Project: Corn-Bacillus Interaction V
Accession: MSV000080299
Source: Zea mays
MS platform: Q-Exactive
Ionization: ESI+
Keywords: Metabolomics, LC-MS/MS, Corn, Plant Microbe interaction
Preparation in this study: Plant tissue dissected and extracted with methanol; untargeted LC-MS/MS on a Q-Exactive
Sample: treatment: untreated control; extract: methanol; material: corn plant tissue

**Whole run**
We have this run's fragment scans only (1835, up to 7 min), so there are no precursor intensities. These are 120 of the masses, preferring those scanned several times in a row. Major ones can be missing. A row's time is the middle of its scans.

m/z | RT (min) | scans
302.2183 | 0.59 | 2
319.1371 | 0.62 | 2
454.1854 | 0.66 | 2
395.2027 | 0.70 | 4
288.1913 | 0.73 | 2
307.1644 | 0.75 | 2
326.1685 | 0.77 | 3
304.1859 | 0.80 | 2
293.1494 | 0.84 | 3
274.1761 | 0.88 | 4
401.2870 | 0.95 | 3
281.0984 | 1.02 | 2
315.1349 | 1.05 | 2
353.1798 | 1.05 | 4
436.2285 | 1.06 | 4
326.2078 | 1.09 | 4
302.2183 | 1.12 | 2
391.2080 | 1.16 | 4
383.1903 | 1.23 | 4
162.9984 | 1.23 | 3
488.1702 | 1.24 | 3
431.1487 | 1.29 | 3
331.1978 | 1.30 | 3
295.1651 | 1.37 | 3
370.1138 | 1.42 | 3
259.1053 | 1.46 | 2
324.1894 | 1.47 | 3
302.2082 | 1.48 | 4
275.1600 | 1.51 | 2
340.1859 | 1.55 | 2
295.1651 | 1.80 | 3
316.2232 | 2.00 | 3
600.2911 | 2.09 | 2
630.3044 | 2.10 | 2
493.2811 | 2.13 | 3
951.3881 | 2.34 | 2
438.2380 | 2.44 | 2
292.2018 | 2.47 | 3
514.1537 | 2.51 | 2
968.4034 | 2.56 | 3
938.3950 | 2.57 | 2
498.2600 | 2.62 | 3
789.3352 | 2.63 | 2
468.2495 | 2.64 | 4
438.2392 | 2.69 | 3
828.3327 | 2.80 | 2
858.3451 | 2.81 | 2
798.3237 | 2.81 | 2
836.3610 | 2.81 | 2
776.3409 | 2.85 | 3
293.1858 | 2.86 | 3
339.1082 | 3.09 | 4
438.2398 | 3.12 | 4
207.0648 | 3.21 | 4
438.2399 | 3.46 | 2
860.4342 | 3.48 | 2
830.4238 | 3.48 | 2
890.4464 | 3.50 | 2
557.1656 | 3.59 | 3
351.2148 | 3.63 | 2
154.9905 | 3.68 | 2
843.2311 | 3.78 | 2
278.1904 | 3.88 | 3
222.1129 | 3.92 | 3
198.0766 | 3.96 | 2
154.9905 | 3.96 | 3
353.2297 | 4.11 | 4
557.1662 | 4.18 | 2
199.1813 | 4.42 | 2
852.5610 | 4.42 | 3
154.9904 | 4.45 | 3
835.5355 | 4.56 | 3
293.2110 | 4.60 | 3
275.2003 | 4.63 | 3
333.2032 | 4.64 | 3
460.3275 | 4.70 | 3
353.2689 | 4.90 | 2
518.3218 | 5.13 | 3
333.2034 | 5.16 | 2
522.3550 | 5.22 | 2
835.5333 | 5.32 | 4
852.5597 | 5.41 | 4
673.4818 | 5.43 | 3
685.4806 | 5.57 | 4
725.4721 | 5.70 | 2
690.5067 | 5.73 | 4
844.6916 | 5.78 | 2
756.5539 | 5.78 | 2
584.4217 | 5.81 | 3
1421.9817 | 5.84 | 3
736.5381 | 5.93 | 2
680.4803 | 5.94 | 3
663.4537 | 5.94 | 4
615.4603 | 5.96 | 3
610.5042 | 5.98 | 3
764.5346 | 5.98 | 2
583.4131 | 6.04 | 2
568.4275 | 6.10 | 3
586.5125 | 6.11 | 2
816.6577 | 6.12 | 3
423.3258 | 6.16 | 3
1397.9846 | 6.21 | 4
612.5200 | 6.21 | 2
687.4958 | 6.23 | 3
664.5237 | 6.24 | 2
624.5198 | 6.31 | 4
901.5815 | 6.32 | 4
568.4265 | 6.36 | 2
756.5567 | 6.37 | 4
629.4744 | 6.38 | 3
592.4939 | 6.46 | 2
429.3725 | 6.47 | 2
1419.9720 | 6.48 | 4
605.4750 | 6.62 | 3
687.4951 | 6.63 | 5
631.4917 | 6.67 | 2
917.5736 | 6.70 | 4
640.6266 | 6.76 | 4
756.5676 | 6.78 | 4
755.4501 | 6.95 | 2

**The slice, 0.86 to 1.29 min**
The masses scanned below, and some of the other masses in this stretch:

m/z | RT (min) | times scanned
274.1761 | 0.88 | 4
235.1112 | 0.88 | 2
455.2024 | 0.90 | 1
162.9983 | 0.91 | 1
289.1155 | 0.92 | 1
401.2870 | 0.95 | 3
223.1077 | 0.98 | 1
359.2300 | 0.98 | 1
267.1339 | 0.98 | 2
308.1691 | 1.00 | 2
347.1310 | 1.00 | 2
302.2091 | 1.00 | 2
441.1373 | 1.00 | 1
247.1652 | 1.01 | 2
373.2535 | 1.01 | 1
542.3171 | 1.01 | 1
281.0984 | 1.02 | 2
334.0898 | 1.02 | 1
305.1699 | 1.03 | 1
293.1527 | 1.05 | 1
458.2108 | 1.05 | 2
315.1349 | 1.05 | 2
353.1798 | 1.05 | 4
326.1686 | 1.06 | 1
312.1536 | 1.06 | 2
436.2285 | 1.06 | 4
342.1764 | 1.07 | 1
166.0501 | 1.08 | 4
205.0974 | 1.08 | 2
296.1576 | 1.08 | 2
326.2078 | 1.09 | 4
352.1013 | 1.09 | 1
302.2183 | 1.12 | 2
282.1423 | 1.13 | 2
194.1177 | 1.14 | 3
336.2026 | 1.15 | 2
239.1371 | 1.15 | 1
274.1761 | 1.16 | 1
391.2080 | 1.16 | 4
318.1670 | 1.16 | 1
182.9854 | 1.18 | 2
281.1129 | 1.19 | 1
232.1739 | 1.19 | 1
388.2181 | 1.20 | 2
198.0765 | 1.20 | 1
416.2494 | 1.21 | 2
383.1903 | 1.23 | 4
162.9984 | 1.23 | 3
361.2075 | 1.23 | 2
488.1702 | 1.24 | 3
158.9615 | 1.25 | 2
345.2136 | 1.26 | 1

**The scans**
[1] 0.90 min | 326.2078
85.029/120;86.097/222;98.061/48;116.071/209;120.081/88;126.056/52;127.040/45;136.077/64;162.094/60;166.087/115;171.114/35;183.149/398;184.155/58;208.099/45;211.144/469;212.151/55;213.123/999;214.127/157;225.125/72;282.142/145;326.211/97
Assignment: C16H28N3O4+; most likely C16H27N3O4 as [M+H]+. No structure assigned. Estimated probability 0.95. Likely class: Polypeptides.
Structure candidates for C16H27N3O4 [M+H]+, most likely first: Ile-Pro-Pro, CCC(C)C(N)C(=O)N1CCCC1C(=O)N1CCCC1C(=O)O 0.47; Leu-Pro-Pro, CC(C)CC(N)C(=O)N1CCCC1C(=O)N1CCCC1C(=O)O 0.32; not listed 0.21

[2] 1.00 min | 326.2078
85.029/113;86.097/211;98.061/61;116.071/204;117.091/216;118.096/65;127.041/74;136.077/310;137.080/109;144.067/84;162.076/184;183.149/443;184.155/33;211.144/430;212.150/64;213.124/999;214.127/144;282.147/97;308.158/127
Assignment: C16H28N3O4+; most likely C16H27N3O4 as [M+H]+. No structure assigned. Estimated probability 0.96. Likely class: Polypeptides.
Structure candidates for C16H27N3O4 [M+H]+, most likely first: Ile-Pro-Pro, CCC(C)C(N)C(=O)N1CCCC1C(=O)N1CCCC1C(=O)O 0.24; Leu-Pro-Pro, CC(C)CC(N)C(=O)N1CCCC1C(=O)N1CCCC1C(=O)O 0.21; not listed 0.55

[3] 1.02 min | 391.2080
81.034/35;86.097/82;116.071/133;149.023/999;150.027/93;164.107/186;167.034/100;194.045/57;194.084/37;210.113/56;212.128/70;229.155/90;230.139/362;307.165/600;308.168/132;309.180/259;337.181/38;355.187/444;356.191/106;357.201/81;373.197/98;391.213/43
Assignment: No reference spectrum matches. Formula: undetermined. Mass differences fit 2 H2O to 355.187. Small ions: 116.071 C5H10NO2+, 86.097 C5H12N+.

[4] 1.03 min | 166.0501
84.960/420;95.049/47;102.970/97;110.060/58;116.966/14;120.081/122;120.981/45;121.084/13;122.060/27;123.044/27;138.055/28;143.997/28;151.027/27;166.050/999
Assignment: Ion formula probably C8H8NO3+. A better scan would help confirm this.

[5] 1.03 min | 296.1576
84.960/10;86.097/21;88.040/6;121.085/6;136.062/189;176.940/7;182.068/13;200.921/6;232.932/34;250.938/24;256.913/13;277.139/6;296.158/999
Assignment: C12H23N3NaO4+; most likely C12H23N3O4 as [M+Na]+. No structure assigned. Another ion of the same compound would help confirm this. Estimated probability 0.90.

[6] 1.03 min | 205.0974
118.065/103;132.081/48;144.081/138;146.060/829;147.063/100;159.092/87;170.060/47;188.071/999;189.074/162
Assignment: C11H12N2O2, seen as [M+H]+. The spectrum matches Tryptophan, NC(Cc1c[nH]c2ccccc12)C(=O)O (MSI level 2). The spectrum does not separate it from O=C(O)CNCc1c[nH]c2ccccc12. Compound class: Organoheterocyclic compounds > Indoles and derivatives.

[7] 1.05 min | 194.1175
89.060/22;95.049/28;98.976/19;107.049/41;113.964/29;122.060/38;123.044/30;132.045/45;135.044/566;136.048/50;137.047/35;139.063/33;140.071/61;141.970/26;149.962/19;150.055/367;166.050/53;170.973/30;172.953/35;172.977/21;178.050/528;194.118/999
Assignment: Composition C11H16NO2+; not identified further. Estimated probability 0.98.

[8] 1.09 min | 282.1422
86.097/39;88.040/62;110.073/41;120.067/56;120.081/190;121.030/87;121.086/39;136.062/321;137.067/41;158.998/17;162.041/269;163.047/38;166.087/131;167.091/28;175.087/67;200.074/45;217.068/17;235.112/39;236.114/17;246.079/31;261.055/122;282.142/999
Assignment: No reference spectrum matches. Formula: undetermined. Small ions: 88.040 C3H6NO2+, 86.097 C5H12N+.

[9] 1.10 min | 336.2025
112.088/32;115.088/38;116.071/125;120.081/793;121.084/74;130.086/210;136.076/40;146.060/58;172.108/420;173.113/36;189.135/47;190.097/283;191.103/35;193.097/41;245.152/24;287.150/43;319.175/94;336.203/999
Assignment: C16H26N5O3+; most likely C16H25N5O3 as [M+H]+. No structure assigned. Estimated probability 0.99. Likely class: Carboxylic acids and derivatives.
Structure candidates for C16H25N5O3 [M+H]+, most likely first: COC(=O)C(CCCNC(=N)N)NC(=O)C(N)Cc1ccccc1 (in silico) 0.09; N=C(N)NCCCCC(NC(=O)C(N)Cc1ccccc1)C(=O)O (in silico) 0.04; not listed 0.87

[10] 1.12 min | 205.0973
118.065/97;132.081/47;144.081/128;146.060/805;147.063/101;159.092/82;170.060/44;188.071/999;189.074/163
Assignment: Neutral formula C11H12N2O2 ([M+H]+); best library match Tryptophan, SMILES C(N)(Cc1c[nH]c2ccccc12)C(=O)O. The isomer O=C(O)CNCc1c[nH]c2ccccc12 fits about as well. (Organoheterocyclic compounds / Indoles and derivatives)

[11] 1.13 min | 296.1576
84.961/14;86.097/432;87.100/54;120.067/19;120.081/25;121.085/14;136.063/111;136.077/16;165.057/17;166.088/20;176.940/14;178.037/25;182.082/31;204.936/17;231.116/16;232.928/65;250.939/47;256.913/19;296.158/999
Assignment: C12H23N3NaO4+; most likely C12H23N3O4 as [M+Na]+. No structure assigned. Another ion of the same compound would help confirm this. Estimated probability 0.92.

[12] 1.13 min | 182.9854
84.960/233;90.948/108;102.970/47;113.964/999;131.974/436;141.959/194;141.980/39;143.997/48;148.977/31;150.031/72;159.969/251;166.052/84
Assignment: Likely inorganic or metal-containing ion. Estimated probability 0.80.

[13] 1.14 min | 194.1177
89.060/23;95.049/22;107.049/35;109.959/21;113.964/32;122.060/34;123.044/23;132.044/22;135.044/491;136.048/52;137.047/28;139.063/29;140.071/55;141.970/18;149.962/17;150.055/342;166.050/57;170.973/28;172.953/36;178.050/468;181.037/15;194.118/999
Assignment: Composition C11H16NO2+; not identified further. Estimated probability 0.98.

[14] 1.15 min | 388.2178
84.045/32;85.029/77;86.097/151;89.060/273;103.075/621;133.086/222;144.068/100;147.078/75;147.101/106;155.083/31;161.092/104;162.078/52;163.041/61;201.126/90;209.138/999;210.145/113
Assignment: C15H34NO10+; most likely C15H30O10 as [M+NH4]+. No structure assigned. Estimated probability 0.97. Likely class: Organooxygen compounds.
Structure candidates for C15H30O10 [M+NH4]+, most likely first: COCCOCCOCCOCCOC1OC(CO)C(O)C(O)C1O (in silico) 0.22; not listed 0.78

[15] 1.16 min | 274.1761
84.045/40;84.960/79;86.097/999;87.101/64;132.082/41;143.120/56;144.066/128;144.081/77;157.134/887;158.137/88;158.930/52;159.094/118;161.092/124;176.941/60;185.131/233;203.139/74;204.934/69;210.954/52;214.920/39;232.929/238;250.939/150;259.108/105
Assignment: Appears at about the same time as scan 5, and the two masses fit one molecule, C12H23N3O4, as [M+Na]+ there and [M+H]+ here. The ion is then C12H24N3O4+.
Structure candidates for C12H23N3O4 [M+H]+, most likely first: Leu-Ala-Ala, CC(C)CC(N)C(=O)NC(C)C(=O)NC(C)C(=O)O 0.27; Ile-Ala-Ala, CCC(C)C(N)C(=O)NC(C)C(=O)NC(C)C(=O)O 0.11; Ala-Ile-Ala, CCC(C)C(NC(=O)C(C)N)C(=O)NC(C)C(=O)O 0.06; Ala-Leu-Ala, CC(C)CC(NC(=O)C(C)N)C(=O)NC(C)C(=O)O 0.04; not listed 0.52

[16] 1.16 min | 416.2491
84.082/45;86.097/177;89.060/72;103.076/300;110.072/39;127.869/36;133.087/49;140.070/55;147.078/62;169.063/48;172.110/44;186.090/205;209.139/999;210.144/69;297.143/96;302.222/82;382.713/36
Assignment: Ion formula probably C17H38NO10+. The call may need more than this one scan. Estimated probability 0.69.
Structure candidates for C17H34O10 [M+NH4]+, most likely first: COC(=O)COCCOCCOCCOCCOCCOCCOCCO 0.27; O=C(O)CCOCCOCCOCCOCCOCCOCCOCCO 0.03; not listed 0.70

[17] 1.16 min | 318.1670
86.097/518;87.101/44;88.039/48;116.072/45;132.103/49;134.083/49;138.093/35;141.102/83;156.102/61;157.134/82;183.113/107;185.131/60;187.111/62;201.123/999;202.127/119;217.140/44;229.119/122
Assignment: C13H24N3O6+; most likely C13H23N3O6 as [M+H]+. No structure assigned. Estimated probability 0.97. Likely class: Polypeptides.
Structure candidates for C13H23N3O6 [M+H]+, most likely first: Asp-Ile-Ala, CCC(C)C(NC(=O)C(N)CC(=O)O)C(=O)NC(C)C(=O)O 0.12; Asp-Leu-Ala, CC(C)CC(NC(=O)C(N)CC(=O)O)C(=O)NC(C)C(=O)O 0.11; not listed 0.77

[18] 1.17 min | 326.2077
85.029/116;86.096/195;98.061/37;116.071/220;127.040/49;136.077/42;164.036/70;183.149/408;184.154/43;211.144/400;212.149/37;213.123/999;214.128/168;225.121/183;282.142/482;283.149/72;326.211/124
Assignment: C16H28N3O4+; most likely C16H27N3O4 as [M+H]+. No structure assigned. Estimated probability 0.99. Likely class: Polypeptides.
Structure candidates for C16H27N3O4 [M+H]+, most likely first: Ile-Pro-Pro, CCC(C)C(N)C(=O)N1CCCC1C(=O)N1CCCC1C(=O)O 0.24; Leu-Pro-Pro, CC(C)CC(N)C(=O)N1CCCC1C(=O)N1CCCC1C(=O)O 0.21; not listed 0.55

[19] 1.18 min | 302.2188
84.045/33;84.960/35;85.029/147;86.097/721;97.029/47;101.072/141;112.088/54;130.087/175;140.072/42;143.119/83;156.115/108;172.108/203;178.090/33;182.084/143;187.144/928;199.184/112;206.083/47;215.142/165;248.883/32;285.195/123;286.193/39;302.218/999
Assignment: Ion formula probably C13H28N5O3+. Estimated probability 0.59.

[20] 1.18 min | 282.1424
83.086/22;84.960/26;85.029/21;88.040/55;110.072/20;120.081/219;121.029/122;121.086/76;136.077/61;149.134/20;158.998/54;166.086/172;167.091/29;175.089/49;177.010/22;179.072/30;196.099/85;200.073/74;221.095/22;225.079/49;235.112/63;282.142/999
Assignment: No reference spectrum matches. Formula: undetermined. Small ions: 88.040 C3H6NO2+, 85.029 C4H5O2+, 83.086 C6H11+.

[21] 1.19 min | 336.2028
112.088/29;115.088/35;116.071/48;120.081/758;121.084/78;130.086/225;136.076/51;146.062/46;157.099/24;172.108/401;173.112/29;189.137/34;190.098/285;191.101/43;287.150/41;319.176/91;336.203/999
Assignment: C16H26N5O3+; most likely C16H25N5O3 as [M+H]+. No structure assigned. Estimated probability 0.99. Likely class: Carboxylic acids and derivatives.
Structure candidates for C16H25N5O3 [M+H]+, most likely first: COC(=O)C(CCCNC(=N)N)NC(=O)C(N)Cc1ccccc1 (in silico) 0.09; N=C(N)NCCCCC(NC(=O)C(N)Cc1ccccc1)C(=O)O (in silico) 0.04; not listed 0.87

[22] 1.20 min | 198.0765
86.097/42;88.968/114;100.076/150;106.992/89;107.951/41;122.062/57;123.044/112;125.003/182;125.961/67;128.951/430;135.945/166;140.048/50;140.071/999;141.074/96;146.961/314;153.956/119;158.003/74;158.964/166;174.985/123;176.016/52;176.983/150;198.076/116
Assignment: Ion formula probably C9H12NO4+. A better scan would help confirm this. Much of the strong signal is not assigned to this ion.

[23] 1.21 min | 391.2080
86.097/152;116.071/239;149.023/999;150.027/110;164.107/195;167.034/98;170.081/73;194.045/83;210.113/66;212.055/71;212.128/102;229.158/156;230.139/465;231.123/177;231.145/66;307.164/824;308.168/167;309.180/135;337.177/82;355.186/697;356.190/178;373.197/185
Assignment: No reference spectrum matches. Formula: undetermined. Mass differences fit H2O to 373.197, 2 H2O to 355.186. Small ions: 116.071 C5H10NO2+, 86.097 C5H12N+. Often a marker: 86.097 (leucine or isoleucine immonium); isomers are possible.

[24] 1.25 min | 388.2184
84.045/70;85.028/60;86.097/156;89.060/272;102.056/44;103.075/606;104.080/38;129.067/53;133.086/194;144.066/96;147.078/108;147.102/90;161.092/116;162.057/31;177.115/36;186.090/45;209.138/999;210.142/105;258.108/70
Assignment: C15H34NO10+; most likely C15H30O10 as [M+NH4]+. No structure assigned. Estimated probability 0.96. Likely class: Organooxygen compounds.
Structure candidates for C15H30O10 [M+NH4]+, most likely first: COCCOCCOCCOCCOC1OC(CO)C(O)C(O)C1O (in silico) 0.22; not listed 0.78

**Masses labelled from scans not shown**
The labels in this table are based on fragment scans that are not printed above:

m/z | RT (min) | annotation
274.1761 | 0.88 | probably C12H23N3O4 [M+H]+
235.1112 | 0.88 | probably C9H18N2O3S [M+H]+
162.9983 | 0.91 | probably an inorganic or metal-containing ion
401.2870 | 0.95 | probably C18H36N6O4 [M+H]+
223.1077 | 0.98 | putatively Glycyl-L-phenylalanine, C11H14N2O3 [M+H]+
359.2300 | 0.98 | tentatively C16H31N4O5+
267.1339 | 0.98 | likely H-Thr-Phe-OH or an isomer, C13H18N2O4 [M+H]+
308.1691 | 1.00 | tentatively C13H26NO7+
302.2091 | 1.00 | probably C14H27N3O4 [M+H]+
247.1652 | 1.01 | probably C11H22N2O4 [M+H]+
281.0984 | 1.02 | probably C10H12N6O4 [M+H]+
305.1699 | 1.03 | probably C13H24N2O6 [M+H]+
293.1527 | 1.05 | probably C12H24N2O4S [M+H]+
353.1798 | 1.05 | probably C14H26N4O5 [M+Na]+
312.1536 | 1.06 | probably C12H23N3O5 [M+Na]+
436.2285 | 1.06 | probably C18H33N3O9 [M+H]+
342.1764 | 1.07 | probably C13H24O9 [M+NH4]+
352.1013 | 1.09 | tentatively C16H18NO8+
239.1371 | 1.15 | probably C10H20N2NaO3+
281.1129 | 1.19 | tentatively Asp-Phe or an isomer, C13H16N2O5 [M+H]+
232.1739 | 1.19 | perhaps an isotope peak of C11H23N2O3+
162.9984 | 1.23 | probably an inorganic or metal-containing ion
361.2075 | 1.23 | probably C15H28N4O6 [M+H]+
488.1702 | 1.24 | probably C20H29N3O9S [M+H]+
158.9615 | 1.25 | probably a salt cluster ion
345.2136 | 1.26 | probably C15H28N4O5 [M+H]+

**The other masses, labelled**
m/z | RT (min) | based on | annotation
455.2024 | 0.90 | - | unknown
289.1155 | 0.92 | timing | probably [M+Na]+ of the molecule that gives 267.1339 (likely H-Thr-Phe-OH or an isomer)
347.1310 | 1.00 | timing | probably [M+Na]+ of the molecule that gives 342.1764 (C13H24O9)
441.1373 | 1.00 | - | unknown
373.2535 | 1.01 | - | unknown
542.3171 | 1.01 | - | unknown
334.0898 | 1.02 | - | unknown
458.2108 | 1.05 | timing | probably [M+Na]+ of the molecule that gives 436.2285 (C18H33N3O9)
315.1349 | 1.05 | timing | probably [M+Na]+ of the molecule that gives 293.1527 (C12H24N2O4S)
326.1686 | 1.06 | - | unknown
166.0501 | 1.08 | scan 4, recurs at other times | tentatively C8H8NO3+ (perhaps background, or a peak's tail)
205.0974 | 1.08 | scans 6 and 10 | putatively Tryptophan or an isomer, C11H12N2O2 [M+H]+
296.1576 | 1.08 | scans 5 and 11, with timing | probably [M+Na]+ of the molecule that gives 274.1761 (C12H23N3O4)
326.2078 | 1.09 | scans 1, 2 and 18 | probably C16H27N3O4 [M+H]+
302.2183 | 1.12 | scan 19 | tentatively C13H28N5O3+
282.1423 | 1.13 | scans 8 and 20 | unknown
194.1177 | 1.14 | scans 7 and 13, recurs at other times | C11H16NO2+ (perhaps background, or a peak's tail)
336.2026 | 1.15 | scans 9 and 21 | probably C16H25N5O3 [M+H]+
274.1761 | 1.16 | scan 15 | probably C12H23N3O4 [M+H]+
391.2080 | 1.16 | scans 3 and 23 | unknown
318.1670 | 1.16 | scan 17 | probably C13H23N3O6 [M+H]+
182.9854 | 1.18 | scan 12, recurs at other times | probably an inorganic or metal-containing ion (perhaps background, or a peak's tail)
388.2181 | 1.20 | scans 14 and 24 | probably C15H30O10 [M+NH4]+
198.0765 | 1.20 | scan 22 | tentatively C9H12NO4+ (the spectrum may be mixed)
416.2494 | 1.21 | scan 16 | tentatively C17H38NO10+
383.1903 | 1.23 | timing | probably [M+Na]+ of the molecule that gives 361.2075 (C15H28N4O6)

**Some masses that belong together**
- At 0.98 min, 2 masses probably come from one molecule, likely H-Thr-Phe-OH or an isomer (C13H18N2O4): 267.1339 [M+H]+ and 289.1155 [M+Na]+.
- At 1.05 min, 2 masses probably come from one molecule, C12H24N2O4S: 293.1527 [M+H]+ and 315.1349 [M+Na]+.
- At 1.06 min, 2 masses probably come from one molecule, C18H33N3O9: 436.2285 [M+H]+ and 458.2108 [M+Na]+.
- At 1.07 min, 2 masses probably come from one molecule, C13H24O9: 342.1764 [M+NH4]+ and 347.1310 [M+Na]+.
- At 1.16 min, 2 masses probably come from one molecule, C12H23N3O4: 274.1761 [M+H]+ and 296.1576 [M+Na]+.
- At 1.23 min, 2 masses probably come from one molecule, C15H28N4O6: 361.2075 [M+H]+ and 383.1903 [M+Na]+.